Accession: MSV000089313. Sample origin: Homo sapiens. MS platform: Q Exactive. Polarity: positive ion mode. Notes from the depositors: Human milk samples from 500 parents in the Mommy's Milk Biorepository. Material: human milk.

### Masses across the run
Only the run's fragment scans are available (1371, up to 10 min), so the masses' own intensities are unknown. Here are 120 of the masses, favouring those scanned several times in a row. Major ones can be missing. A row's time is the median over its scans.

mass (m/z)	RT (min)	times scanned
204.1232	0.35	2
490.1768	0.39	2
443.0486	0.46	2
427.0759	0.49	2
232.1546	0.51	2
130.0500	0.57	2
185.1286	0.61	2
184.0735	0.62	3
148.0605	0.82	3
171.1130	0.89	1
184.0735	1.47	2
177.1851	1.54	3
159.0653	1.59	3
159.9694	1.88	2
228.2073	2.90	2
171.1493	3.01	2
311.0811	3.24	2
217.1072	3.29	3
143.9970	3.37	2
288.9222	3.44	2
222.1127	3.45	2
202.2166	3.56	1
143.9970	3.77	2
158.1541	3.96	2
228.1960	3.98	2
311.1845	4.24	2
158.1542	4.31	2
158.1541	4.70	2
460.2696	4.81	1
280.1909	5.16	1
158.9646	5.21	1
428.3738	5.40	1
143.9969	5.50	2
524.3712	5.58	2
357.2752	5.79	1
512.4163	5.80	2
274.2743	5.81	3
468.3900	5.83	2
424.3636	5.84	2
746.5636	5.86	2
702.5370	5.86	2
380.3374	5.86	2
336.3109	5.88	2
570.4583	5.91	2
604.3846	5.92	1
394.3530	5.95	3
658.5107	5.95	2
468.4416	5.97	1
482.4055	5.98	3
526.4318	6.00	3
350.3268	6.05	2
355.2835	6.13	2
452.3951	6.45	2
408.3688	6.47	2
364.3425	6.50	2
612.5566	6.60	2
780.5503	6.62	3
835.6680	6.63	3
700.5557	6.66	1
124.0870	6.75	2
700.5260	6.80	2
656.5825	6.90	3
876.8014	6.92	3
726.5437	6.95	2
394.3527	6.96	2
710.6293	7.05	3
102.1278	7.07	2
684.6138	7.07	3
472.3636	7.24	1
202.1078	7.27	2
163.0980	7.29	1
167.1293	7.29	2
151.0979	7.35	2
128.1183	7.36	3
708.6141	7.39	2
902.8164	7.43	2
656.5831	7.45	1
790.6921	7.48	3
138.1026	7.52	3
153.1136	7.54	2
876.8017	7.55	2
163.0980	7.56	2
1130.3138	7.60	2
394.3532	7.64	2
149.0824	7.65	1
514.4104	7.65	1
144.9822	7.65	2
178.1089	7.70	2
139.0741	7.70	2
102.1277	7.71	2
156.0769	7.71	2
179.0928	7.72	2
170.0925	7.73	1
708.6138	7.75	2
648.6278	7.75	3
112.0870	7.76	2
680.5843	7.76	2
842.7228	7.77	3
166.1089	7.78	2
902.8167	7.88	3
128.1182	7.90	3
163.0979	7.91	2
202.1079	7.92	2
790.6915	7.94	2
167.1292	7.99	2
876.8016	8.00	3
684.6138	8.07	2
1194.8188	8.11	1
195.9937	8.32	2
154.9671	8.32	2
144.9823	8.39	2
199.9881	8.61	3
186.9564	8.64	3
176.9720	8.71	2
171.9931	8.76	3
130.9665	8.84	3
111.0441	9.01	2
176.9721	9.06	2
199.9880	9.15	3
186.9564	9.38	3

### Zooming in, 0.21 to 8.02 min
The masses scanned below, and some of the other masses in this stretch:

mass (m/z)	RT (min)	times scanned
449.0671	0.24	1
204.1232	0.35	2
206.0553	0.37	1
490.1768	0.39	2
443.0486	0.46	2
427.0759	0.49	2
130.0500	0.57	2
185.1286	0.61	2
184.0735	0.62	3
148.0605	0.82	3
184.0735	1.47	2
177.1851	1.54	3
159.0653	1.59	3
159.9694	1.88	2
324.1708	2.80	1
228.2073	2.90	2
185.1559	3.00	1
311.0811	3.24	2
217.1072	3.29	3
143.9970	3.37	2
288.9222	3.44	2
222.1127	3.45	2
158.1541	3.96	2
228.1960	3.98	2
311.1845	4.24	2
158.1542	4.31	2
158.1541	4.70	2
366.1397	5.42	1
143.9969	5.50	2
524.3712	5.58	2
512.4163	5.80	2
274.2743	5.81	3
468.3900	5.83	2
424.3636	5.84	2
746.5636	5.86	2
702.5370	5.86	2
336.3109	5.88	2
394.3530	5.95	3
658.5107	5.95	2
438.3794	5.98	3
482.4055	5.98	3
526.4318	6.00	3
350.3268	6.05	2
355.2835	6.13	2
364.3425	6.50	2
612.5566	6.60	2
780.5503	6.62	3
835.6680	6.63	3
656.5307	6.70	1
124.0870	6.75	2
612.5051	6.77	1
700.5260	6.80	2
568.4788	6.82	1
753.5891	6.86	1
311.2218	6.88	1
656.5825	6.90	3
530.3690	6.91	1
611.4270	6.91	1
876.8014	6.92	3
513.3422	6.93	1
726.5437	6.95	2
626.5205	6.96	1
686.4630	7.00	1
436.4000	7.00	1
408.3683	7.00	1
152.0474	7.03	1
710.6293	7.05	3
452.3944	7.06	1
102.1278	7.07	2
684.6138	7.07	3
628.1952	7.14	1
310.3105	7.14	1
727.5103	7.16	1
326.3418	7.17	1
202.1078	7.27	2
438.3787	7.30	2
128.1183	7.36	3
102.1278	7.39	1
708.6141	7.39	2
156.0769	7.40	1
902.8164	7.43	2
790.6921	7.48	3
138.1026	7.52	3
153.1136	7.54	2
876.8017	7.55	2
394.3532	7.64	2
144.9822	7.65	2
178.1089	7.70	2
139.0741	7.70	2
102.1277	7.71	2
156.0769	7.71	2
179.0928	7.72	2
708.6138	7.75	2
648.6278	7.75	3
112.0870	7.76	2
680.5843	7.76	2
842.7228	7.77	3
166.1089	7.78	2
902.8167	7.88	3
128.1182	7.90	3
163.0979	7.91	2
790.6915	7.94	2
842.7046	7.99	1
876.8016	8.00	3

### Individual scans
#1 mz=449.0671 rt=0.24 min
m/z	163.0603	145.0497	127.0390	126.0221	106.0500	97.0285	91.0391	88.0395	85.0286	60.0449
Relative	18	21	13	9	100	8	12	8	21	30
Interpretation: Fragments with one fitting formula: 163.0603 C6H11O5+, 145.0497 C6H9O4+, 127.0390 C6H7O3+, 106.0500 C3H8NO3+, 97.0285 C5H5O2+, 91.0391 C3H7O3+, 88.0395 C3H6NO2+, 85.0286 C4H5O2+, 60.0449 C2H6NO+. Formula: undetermined. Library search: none.

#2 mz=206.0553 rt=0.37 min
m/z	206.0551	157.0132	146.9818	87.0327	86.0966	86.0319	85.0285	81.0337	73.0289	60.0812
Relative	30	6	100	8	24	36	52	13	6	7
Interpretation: Tentatively Phosphocholine, C[N+](C)(C)CCOP(=O)([O-])O (C5H14NO4P, [M+Na]+). Estimated probability 0.63.
Possible structures for C5H14NO4P [M+Na]+ (probability):
Phosphocholine, C[N+](C)(C)CCOP(=O)([O-])O 0.63
other 0.37
Peak formulas, by exact mass:
60.0812: C3H10N+
81.0337: C5H5O+
86.0966: C5H12N+
146.9818: C2H5NaO4P+ loss of C3H9N
206.0551: C5H14NNaO4P+ precursor

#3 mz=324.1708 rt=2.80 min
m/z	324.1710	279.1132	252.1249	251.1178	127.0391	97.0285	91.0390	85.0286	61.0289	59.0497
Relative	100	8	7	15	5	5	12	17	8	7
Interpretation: Precursor loses C2H7N to 279.1132. Fragments with one fitting formula: 97.0285 C5H5O2+, 91.0390 C3H7O3+, 85.0286 C4H5O2+, 61.0289 C2H5O2+, 59.0497 C3H7O+. Formula: undetermined. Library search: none.

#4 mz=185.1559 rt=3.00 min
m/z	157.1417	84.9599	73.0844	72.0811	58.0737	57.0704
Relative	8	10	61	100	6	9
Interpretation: Fragments with one fitting formula: 57.0704 C4H9+. Formula: undetermined. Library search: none.

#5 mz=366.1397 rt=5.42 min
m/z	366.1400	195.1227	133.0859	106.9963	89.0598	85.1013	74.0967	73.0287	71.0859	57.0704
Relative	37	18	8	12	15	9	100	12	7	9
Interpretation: Formula candidates: C14H24NO10+ 0.84. Under C14H24NO10+: assigned ions: 195.1227 C8H19O5+, 133.0859 C6H13O3+, 89.0598 C4H9O2+, 85.1013 C6H13+, 74.0967 C4H12N+, 73.0287 C3H5O2+, 71.0859 C5H11+, 57.0704 C4H9+. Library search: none.

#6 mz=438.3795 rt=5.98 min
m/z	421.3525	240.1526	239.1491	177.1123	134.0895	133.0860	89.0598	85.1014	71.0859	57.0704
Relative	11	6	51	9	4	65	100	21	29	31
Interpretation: C23H52NO6+; most likely C23H48O6 as [M+NH4]+. No structure assigned. Estimated probability 0.88.
Possible structures for C23H48O6 [M+NH4]+ (probability):
2-[2-[2-[2-(2-tridecoxyethoxy)ethoxy]ethoxy]ethoxy]ethanol, CCCCCCCCCCCCCOCCOCCOCCOCCOCCO 0.13
CCCCCCCCCCCC(C)OCCOCCOCCOCCOCCO (in silico) 0.08
CCCCCCCC(CCCCC)OCCOCCOCCOCCOCCO 0.03
other 0.76
Peak formulas, by exact mass:
57.0704: C4H9+
71.0859: C5H11+
85.1014: C6H13+
239.1491: C10H23O6+
421.3525: C23H49O6+ loss of NH3

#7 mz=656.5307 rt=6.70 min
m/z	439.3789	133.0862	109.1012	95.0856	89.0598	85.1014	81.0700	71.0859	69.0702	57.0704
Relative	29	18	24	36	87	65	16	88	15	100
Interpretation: Tentatively CCCCCCCCCCCCCCCCOCCOCCOCCOCCOCCOCCOCCOCCOCCO or a related isomer (C34H70O10, [M+NH4]+). Estimated probability 0.67. Likely class: Organooxygen compounds.
Peak formulas, by exact mass:
57.0704: C4H9+
69.0702: C5H9+
71.0859: C5H11+
81.0700: C6H9+
85.1014: C6H13+
95.0856: C7H11+
109.1012: C8H13+

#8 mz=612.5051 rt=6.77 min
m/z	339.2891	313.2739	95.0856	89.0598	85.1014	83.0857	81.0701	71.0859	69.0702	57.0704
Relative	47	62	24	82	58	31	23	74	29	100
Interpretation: C32H70NO9+; most likely C32H66O9 as [M+NH4]+. No structure assigned. Estimated probability 0.80.
Possible structures for C32H66O9 [M+NH4]+ (probability):
CCCCCCCCCCCCCCCCOCCOCCOCCOCCOCCOCCOCCOCCO 0.48
CCCCCCCCCCCCCCCCC(O)COCCOCCOCCOCCOCCOCCOCCO 0.04
other 0.48
Peak formulas, by exact mass:
57.0704: C4H9+
69.0702: C5H9+
71.0859: C5H11+
81.0701: C6H9+
83.0857: C6H11+
85.1014: C6H13+
95.0856: C7H11+
313.2739: C19H37O3+

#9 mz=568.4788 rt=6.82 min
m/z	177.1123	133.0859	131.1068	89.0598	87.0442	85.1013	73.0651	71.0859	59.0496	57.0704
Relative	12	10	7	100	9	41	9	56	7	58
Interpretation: Tentatively CCCCCCCCCCCCOCCOCCOCCOCCOCCOCCOCCOCCCC or a related isomer (C30H62O8, [M+NH4]+). Estimated probability 0.56.
Peak formulas, by exact mass:
57.0704: C4H9+
59.0496: C3H7O+
71.0859: C5H11+
73.0651: C4H9O+
85.1013: C6H13+
87.0442: C4H7O2+
131.1068: C7H15O2+

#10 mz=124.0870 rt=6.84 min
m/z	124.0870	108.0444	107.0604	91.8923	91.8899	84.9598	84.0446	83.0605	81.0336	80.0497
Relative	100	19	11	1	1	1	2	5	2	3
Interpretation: C6H10N3+; most likely C6H9N3 as [M+H]+. No structure assigned.

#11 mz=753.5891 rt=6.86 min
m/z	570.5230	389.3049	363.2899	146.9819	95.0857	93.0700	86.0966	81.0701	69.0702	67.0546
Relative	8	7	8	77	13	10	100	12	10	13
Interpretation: A weak lead: SM 36:1;O2, C41H83N2O6P, [M+Na]+. Estimated probability 0.54.
Peak formulas, by exact mass:
67.0546: C5H7+
69.0702: C5H9+
81.0701: C6H9+
86.0966: C5H12N+
93.0700: C7H9+
95.0857: C7H11+
146.9819: C2H5NaO4P+
570.5230: C36H69NNaO2+

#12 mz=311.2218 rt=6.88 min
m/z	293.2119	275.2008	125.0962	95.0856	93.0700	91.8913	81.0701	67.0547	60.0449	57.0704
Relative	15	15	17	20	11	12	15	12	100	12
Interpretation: Ion formula C18H31O4+; adduct and structure open. Estimated probability 1.00.
Peak formulas, by exact mass:
57.0704: C4H9+
67.0547: C5H7+
81.0701: C6H9+
93.0700: C7H9+
95.0856: C7H11+
125.0962: C8H13O+
275.2008: C18H27O2+ loss of 2 H2O
293.2119: C18H29O3+ loss of H2O

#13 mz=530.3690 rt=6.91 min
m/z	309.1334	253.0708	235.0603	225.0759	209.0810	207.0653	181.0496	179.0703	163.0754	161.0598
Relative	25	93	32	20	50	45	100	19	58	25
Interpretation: C28H52NO8+; most likely C28H48O8 as [M+NH4]+. No structure assigned. Estimated probability 0.87.
Peak formulas, by exact mass:
161.0598: C10H9O2+
163.0754: C10H11O2+
179.0703: C10H11O3+
181.0496: C9H9O4+
207.0653: C11H11O4+
209.0810: C11H13O4+
225.0759: C11H13O5+
235.0603: C12H11O5+
253.0708: C12H13O6+

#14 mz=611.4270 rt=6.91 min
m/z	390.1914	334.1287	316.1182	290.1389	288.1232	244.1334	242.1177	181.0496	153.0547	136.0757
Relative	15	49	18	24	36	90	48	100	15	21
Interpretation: Fragments with one fitting formula: 153.0547 C8H9O3+, 136.0757 C8H10NO+. Formula: undetermined. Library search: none.

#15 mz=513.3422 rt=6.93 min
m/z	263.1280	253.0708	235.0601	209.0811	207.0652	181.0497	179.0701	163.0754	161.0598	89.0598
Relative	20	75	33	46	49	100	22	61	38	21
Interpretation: Elutes with scan 13, and the two masses fit one molecule, C28H48O8, as [M+NH4]+ there and [M+H]+ here. The ion is then C28H49O8+.
Peak formulas, by exact mass:
161.0598: C10H9O2+
163.0754: C10H11O2+
179.0701: C10H11O3+
181.0497: C9H9O4+
207.0652: C11H11O4+
209.0811: C11H13O4+
235.0601: C12H11O5+
253.0708: C12H13O6+
263.1280: C15H19O4+

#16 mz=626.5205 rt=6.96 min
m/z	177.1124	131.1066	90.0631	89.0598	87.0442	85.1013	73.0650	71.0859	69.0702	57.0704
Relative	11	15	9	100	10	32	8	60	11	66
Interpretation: Tentatively CCCCCCCCCCCCCCCCCOCCOCCOCCOCCOCCOCCOCCOCCO or a related isomer (C33H68O9, [M+NH4]+). Estimated probability 0.52. Likely class: Organooxygen compounds.
Possible structures for C33H68O9 [M+NH4]+ (probability):
CCCCCCCCCCCCCCCCCOCCOCCOCCOCCOCCOCCOCCOCCO 0.39
CCCCCCCCCCCCCCCOCC(C)OCC(C)OCCOCCOCCOCCOCCOCCO 0.07
other 0.54
Peak formulas, by exact mass:
57.0704: C4H9+
69.0702: C5H9+
71.0859: C5H11+
73.0650: C4H9O+
85.1013: C6H13+
87.0442: C4H7O2+
131.1066: C7H15O2+

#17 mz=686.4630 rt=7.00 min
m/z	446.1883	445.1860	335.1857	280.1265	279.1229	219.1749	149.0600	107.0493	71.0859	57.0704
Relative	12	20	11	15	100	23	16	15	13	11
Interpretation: C40H64NO8+; most likely C40H60O8 as [M+NH4]+. No structure assigned. Estimated probability 0.84. Likely class: Benzene and substituted derivatives.
Possible structures for C40H60O8 [M+NH4]+ (probability):
CC(C)(C)c1cc(CCC(=O)OCC2(COC(=O)CCc3cc(C(C)(C)C)c(O)c(C(C)(C)C)c3)COCOC2)cc(C(C)(C)C)c1O (in silico) 0.14
CC(COC=O)(COC(=O)CCc1cc(C(C)(C)C)c(O)c(C(C)(C)C)c1)COC(=O)CCc1cc(C(C)(C)C)c(O)c(C(C)(C)C)c1 0.05
other 0.81
Peak formulas, by exact mass:
57.0704: C4H9+
71.0859: C5H11+
107.0493: C7H7O+
149.0600: C9H9O2+
219.1749: C15H23O+
279.1229: C15H19O5+
335.1857: C19H27O5+
445.1860: C24H29O8+

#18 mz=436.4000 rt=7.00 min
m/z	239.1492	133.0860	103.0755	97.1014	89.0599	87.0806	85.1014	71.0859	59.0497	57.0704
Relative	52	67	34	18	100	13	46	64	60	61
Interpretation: Tentatively 2-[2-[2-(2-hexadecoxyethoxy)ethoxy]ethoxy]ethanol, CCCCCCCCCCCCCCCCOCCOCCOCCOCCO or a related isomer (C24H50O5, [M+NH4]+). Estimated probability 0.50.
Possible structures for C24H50O5 [M+NH4]+ (probability):
2-[2-[2-(2-hexadecoxyethoxy)ethoxy]ethoxy]ethanol, CCCCCCCCCCCCCCCCOCCOCCOCCOCCO 0.11
other 0.89
Peak formulas, by exact mass:
57.0704: C4H9+
59.0497: C3H7O+
71.0859: C5H11+
85.1014: C6H13+
87.0806: C5H11O+
97.1014: C7H13+
103.0755: C5H11O2+

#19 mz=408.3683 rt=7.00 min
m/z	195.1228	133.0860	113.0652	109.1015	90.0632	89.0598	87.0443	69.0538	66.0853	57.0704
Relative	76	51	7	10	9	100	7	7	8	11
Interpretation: Tentatively 2-[2-[2-(2-tetradecoxyethoxy)ethoxy]ethoxy]ethanol, CCCCCCCCCCCCCCOCCOCCOCCOCCO or a related isomer (C22H46O5, [M+NH4]+). Estimated probability 0.62.
Peak formulas, by exact mass:
57.0704: C4H9+
87.0443: C4H7O2+
109.1015: C8H13+
195.1228: C8H19O5+

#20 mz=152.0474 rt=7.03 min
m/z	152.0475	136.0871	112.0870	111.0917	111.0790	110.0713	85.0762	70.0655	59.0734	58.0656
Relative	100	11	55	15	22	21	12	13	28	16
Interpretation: Ion formula C6H11KNO+; adduct and structure open. This ion alone may not settle the call.

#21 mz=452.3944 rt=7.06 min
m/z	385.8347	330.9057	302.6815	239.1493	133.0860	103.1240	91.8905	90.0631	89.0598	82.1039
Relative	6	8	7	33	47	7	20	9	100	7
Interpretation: Tentatively CCCCCCCCCCCCCCOCCOCCOCCOCCOCCO or a related isomer (C24H50O6, [M+NH4]+). A better scan would help confirm this. Estimated probability 0.70.
Peak formulas, by exact mass:
239.1493: C10H23O6+

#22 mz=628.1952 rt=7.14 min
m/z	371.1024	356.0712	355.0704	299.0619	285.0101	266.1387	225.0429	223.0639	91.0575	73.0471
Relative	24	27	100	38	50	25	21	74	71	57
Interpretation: Likely siloxane background ion. Estimated probability 0.95.

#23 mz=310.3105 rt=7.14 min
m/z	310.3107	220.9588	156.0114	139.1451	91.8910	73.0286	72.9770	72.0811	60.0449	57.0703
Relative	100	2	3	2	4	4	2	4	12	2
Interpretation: C20H40NO+; most likely C20H39NO as [M+H]+. No structure assigned.

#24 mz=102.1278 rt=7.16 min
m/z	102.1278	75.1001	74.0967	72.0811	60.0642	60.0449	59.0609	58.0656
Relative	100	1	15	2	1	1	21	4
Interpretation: Ion formula C6H16N+; adduct and structure open. Possibly formed in the source. Estimated probability 0.97.
Peak formulas, by exact mass:
58.0656: C3H8N+ loss of C3H8
72.0811: C4H10N+ loss of C2H6
74.0967: C4H12N+ loss of C2H4
102.1278: C6H16N+ precursor

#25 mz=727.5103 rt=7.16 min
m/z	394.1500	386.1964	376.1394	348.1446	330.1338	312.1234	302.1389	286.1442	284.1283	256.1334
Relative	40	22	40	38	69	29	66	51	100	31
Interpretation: Formula: undetermined. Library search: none.

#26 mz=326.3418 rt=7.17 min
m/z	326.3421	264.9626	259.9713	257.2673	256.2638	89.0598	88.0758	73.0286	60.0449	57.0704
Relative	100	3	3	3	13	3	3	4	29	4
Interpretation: Likely amylamine-C16:0, CCCCCCCCCCCCCCCC(=O)NCCCCC or a close isomer (C21H43NO, [M+H]+). Estimated probability 0.71.
Peak formulas, by exact mass:
57.0704: C4H9+
60.0449: C2H6NO+
88.0758: C4H10NO+
256.2638: C16H34NO+ loss of C5H10
326.3421: C21H44NO+ precursor

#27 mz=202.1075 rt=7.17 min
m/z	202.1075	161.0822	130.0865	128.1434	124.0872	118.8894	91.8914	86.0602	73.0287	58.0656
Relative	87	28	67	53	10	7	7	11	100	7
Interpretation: Ion formula C9H16NO4+; adduct and structure open. A better scan would help confirm this. Estimated probability 0.98.
Peak formulas, by exact mass:
58.0656: C3H8N+
73.0287: C3H5O2+
86.0602: C4H8NO+
130.0865: C6H12NO2+ loss of C3H4O2
202.1075: C9H16NO4+ precursor

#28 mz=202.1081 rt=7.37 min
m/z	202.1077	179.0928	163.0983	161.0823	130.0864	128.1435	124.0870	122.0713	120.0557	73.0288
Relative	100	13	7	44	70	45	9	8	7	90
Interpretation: Ion formula C9H16NO4+; adduct and structure open. A better scan would help confirm this. Estimated probability 0.98.
Peak formulas, by exact mass:
73.0288: C3H5O2+
130.0864: C6H12NO2+ loss of C3H4O2
202.1077: C9H16NO4+ precursor

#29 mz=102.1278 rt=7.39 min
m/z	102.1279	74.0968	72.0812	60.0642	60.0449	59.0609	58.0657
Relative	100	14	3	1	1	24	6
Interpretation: Ion formula C6H16N+; adduct and structure open.

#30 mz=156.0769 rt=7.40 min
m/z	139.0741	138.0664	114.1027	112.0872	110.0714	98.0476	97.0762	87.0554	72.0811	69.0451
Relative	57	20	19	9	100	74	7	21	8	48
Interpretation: [M+H]+ of C6H9N3O2, probably histidine, NC(Cc1c[nH]cn1)C(=O)O. Estimated probability 0.77.
Possible structures for C6H9N3O2 [M+H]+ (probability):
histidine, NC(Cc1c[nH]cn1)C(=O)O 0.77
other 0.23
Peak formulas, by exact mass:
69.0451: C3H5N2+ loss of C3H5NO2
72.0811: C4H10N+ loss of C2N2O2
87.0554: C3H7N2O+ loss of C3H3NO
97.0762: C5H9N2+ loss of CHNO2
110.0714: C5H8N3+ histidine immonium
112.0872: C5H10N3+ loss of CO2
138.0664: C6H8N3O+ loss of H2O
139.0741: C6H9N3O+•

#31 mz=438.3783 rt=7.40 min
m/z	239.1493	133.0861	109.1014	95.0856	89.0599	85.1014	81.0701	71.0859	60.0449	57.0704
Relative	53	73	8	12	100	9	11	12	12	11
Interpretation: C23H52NO6+; most likely C23H48O6 as [M+NH4]+. No structure assigned. Estimated probability 0.86.
Possible structures for C23H48O6 [M+NH4]+ (probability):
2-[2-[2-[2-(2-tridecoxyethoxy)ethoxy]ethoxy]ethoxy]ethanol, CCCCCCCCCCCCCOCCOCCOCCOCCOCCO 0.13
CCCCCCCCCCCC(C)OCCOCCOCCOCCOCCO (in silico) 0.08
CCCCCCCC(CCCCC)OCCOCCOCCOCCOCCO 0.03
other 0.76
Peak formulas, by exact mass:
57.0704: C4H9+
71.0859: C5H11+
81.0701: C6H9+
85.1014: C6H13+
95.0856: C7H11+
109.1014: C8H13+
239.1493: C10H23O6+

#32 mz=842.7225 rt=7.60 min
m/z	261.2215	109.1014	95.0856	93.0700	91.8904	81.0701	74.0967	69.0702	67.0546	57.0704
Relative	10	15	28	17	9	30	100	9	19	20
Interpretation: Tentative composition C53H96NO6+. Estimated probability 0.84.
Peak formulas, by exact mass:
57.0704: C4H9+
67.0546: C5H7+
69.0702: C5H9+
81.0701: C6H9+
93.0700: C7H9+
95.0856: C7H11+
109.1014: C8H13+
261.2215: C18H29O+

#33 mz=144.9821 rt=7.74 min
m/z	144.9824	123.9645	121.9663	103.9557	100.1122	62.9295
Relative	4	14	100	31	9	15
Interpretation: Likely inorganic or metal-containing ion. Estimated probability 0.80.

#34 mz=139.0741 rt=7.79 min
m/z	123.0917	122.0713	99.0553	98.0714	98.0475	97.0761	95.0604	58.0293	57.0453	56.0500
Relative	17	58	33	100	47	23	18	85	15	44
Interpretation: Fragments with one fitting formula: 122.0713 C6H8N3+, 99.0553 C4H7N2O+, 98.0714 C4H8N3+, 97.0761 C5H9N2+, 95.0604 C5H7N2+. Formula: undetermined. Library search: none.

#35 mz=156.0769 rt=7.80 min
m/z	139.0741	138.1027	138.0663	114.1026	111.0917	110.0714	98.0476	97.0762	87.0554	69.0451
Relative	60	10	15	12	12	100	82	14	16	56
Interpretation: [M+H]+ of C6H9N3O2, probably histidine, NC(Cc1c[nH]cn1)C(=O)O. Estimated probability 0.77.
Possible structures for C6H9N3O2 [M+H]+ (probability):
histidine, NC(Cc1c[nH]cn1)C(=O)O 0.77
other 0.23
Peak formulas, by exact mass:
69.0451: C3H5N2+ loss of C3H5NO2
87.0554: C3H7N2O+ loss of C3H3NO
97.0762: C5H9N2+ loss of CHNO2
110.0714: C5H8N3+ histidine immonium
138.0663: C6H8N3O+ loss of H2O
139.0741: C6H9N3O+•

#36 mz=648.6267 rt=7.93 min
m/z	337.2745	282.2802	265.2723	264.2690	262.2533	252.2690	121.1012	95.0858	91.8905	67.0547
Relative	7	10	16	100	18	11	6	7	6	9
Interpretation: A weak lead: Cer 42:2;O2, C42H81NO3, [M+H]+. Estimated probability 0.51.
Peak formulas, by exact mass:
67.0547: C5H7+
95.0858: C7H11+
121.1012: C9H13+
252.2690: C17H34N+
262.2533: C18H32N+
264.2690: C18H34N+
282.2802: C18H36NO+
337.2745: C21H37O3+

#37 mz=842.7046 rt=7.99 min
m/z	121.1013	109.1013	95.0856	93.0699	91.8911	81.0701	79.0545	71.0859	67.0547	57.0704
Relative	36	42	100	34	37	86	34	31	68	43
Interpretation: Fragments with one fitting formula: 121.1013 C9H13+, 109.1013 C8H13+, 95.0856 C7H11+, 93.0699 C7H9+, 81.0701 C6H9+, 79.0545 C6H7+, 71.0859 C5H11+, 67.0547 C5H7+, 57.0704 C4H9+. Formula: undetermined. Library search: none.

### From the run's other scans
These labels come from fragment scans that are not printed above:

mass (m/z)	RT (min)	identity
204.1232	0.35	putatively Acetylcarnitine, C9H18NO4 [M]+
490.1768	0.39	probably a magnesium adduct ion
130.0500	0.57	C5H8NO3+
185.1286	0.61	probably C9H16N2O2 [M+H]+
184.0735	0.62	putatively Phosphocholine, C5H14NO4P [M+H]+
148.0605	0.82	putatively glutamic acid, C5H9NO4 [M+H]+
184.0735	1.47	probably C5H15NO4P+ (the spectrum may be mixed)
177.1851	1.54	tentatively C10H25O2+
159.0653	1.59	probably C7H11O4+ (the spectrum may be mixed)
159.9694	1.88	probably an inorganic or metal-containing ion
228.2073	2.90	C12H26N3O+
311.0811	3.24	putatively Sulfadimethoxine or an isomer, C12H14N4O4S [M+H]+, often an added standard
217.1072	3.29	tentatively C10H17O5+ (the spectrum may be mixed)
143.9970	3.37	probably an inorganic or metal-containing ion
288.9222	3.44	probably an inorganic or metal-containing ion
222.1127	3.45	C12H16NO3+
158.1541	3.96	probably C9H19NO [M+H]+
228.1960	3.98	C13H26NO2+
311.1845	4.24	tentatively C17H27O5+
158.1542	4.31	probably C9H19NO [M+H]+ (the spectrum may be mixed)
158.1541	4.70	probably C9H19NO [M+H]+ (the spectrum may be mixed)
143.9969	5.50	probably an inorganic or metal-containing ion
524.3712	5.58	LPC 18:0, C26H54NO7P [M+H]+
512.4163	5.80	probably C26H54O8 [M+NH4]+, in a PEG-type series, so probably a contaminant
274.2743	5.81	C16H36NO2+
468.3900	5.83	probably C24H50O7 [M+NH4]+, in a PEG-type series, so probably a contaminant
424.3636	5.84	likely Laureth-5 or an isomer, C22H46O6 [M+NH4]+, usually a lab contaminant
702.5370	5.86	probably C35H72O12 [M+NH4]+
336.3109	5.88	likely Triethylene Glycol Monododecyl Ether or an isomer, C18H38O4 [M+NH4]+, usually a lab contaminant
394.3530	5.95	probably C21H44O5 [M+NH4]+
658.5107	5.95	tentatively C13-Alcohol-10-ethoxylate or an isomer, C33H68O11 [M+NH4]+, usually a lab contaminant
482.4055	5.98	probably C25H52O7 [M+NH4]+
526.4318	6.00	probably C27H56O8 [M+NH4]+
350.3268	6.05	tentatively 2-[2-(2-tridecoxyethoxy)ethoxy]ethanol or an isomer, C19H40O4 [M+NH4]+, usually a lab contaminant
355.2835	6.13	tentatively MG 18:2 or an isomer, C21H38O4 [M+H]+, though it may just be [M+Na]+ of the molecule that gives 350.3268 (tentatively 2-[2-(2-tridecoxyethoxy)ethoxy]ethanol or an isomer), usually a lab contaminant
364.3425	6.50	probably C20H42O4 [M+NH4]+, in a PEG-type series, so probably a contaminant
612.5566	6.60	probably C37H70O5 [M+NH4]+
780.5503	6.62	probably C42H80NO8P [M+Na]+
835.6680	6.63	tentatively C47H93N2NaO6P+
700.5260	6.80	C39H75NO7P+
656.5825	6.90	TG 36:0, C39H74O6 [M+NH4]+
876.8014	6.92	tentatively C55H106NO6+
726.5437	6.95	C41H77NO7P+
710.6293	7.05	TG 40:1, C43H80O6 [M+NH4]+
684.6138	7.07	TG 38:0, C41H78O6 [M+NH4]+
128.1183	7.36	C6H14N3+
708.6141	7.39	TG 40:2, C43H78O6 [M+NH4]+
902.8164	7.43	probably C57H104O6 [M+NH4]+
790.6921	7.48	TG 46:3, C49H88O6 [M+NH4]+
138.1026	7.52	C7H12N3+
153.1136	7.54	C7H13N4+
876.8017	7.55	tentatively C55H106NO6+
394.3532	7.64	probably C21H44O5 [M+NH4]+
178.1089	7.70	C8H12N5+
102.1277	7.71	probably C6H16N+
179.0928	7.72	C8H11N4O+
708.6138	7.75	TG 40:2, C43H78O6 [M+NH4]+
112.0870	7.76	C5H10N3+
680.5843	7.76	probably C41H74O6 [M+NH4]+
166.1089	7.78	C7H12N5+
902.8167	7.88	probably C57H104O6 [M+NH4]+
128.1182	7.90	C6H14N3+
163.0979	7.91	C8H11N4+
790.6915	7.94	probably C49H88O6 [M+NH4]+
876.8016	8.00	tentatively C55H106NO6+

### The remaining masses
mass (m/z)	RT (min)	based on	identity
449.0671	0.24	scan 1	unknown
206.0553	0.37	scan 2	tentatively Phosphocholine, C5H14NO4P [M+Na]+
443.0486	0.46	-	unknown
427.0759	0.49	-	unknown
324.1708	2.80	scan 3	unknown
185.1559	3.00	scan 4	unknown
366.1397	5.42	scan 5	unknown
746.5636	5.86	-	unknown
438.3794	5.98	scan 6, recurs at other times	probably C23H48O6 [M+NH4]+ (perhaps background, or a peak's tail)
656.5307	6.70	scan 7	tentatively CCCCCCCCCCCCCCCCOCCOCCOCCOCCOCCOCCOCCOCCOCCO or an isomer, C34H70O10 [M+NH4]+, usually a lab contaminant
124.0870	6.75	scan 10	probably C6H9N3 [M+H]+
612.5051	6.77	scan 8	probably C32H66O9 [M+NH4]+, in a PEG-type series, so probably a contaminant
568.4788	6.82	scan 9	tentatively CCCCCCCCCCCCOCCOCCOCCOCCOCCOCCOCCOCCCC or an isomer, C30H62O8 [M+NH4]+, usually a lab contaminant
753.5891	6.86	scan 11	tentatively SM 36:1;O2, C41H83N2O6P [M+Na]+
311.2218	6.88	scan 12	C18H31O4+
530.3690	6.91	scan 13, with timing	probably [M+NH4]+ of the molecule that gives 513.3422 (C28H48O8)
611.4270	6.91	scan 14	unknown
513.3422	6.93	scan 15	probably C28H48O8 [M+H]+
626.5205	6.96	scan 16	tentatively CCCCCCCCCCCCCCCCCOCCOCCOCCOCCOCCOCCOCCOCCO or an isomer, C33H68O9 [M+NH4]+, usually a lab contaminant
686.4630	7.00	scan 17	probably C40H60O8 [M+NH4]+
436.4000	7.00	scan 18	tentatively 2-[2-[2-(2-hexadecoxyethoxy)ethoxy]ethoxy]ethanol or an isomer, C24H50O5 [M+NH4]+, usually a lab contaminant
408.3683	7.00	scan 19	tentatively 2-[2-[2-(2-tetradecoxyethoxy)ethoxy]ethoxy]ethanol or an isomer, C22H46O5 [M+NH4]+, usually a lab contaminant
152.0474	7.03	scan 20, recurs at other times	probably C6H11KNO+ (perhaps background, or a peak's tail)
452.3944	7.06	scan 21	tentatively CCCCCCCCCCCCCCOCCOCCOCCOCCOCCO or an isomer, C24H50O6 [M+NH4]+, usually a lab contaminant
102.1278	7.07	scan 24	C6H16N+
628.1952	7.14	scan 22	probably a siloxane background ion
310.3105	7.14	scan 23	probably C20H39NO [M+H]+
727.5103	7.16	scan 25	unknown
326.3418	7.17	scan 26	likely amylamine-C16:0 or an isomer, C21H43NO [M+H]+, usually a lab contaminant
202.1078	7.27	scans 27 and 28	probably C9H16NO4+
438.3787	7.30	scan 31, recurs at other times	probably C23H48O6 [M+NH4]+ (perhaps background, or a peak's tail)
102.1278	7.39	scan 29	probably C6H16N+
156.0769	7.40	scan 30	likely histidine, C6H9N3O2 [M+H]+
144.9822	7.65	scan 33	probably an inorganic or metal-containing ion
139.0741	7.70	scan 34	unknown
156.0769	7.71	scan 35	likely histidine, C6H9N3O2 [M+H]+
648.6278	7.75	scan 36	tentatively Cer 42:2;O2, C42H81NO3 [M+H]+
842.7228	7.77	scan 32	tentatively C53H96NO6+
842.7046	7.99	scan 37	unknown

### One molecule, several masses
- At 6.93 min, 2 masses probably come from one molecule, C28H48O8: 513.3422 [M+H]+ and 530.3690 [M+NH4]+.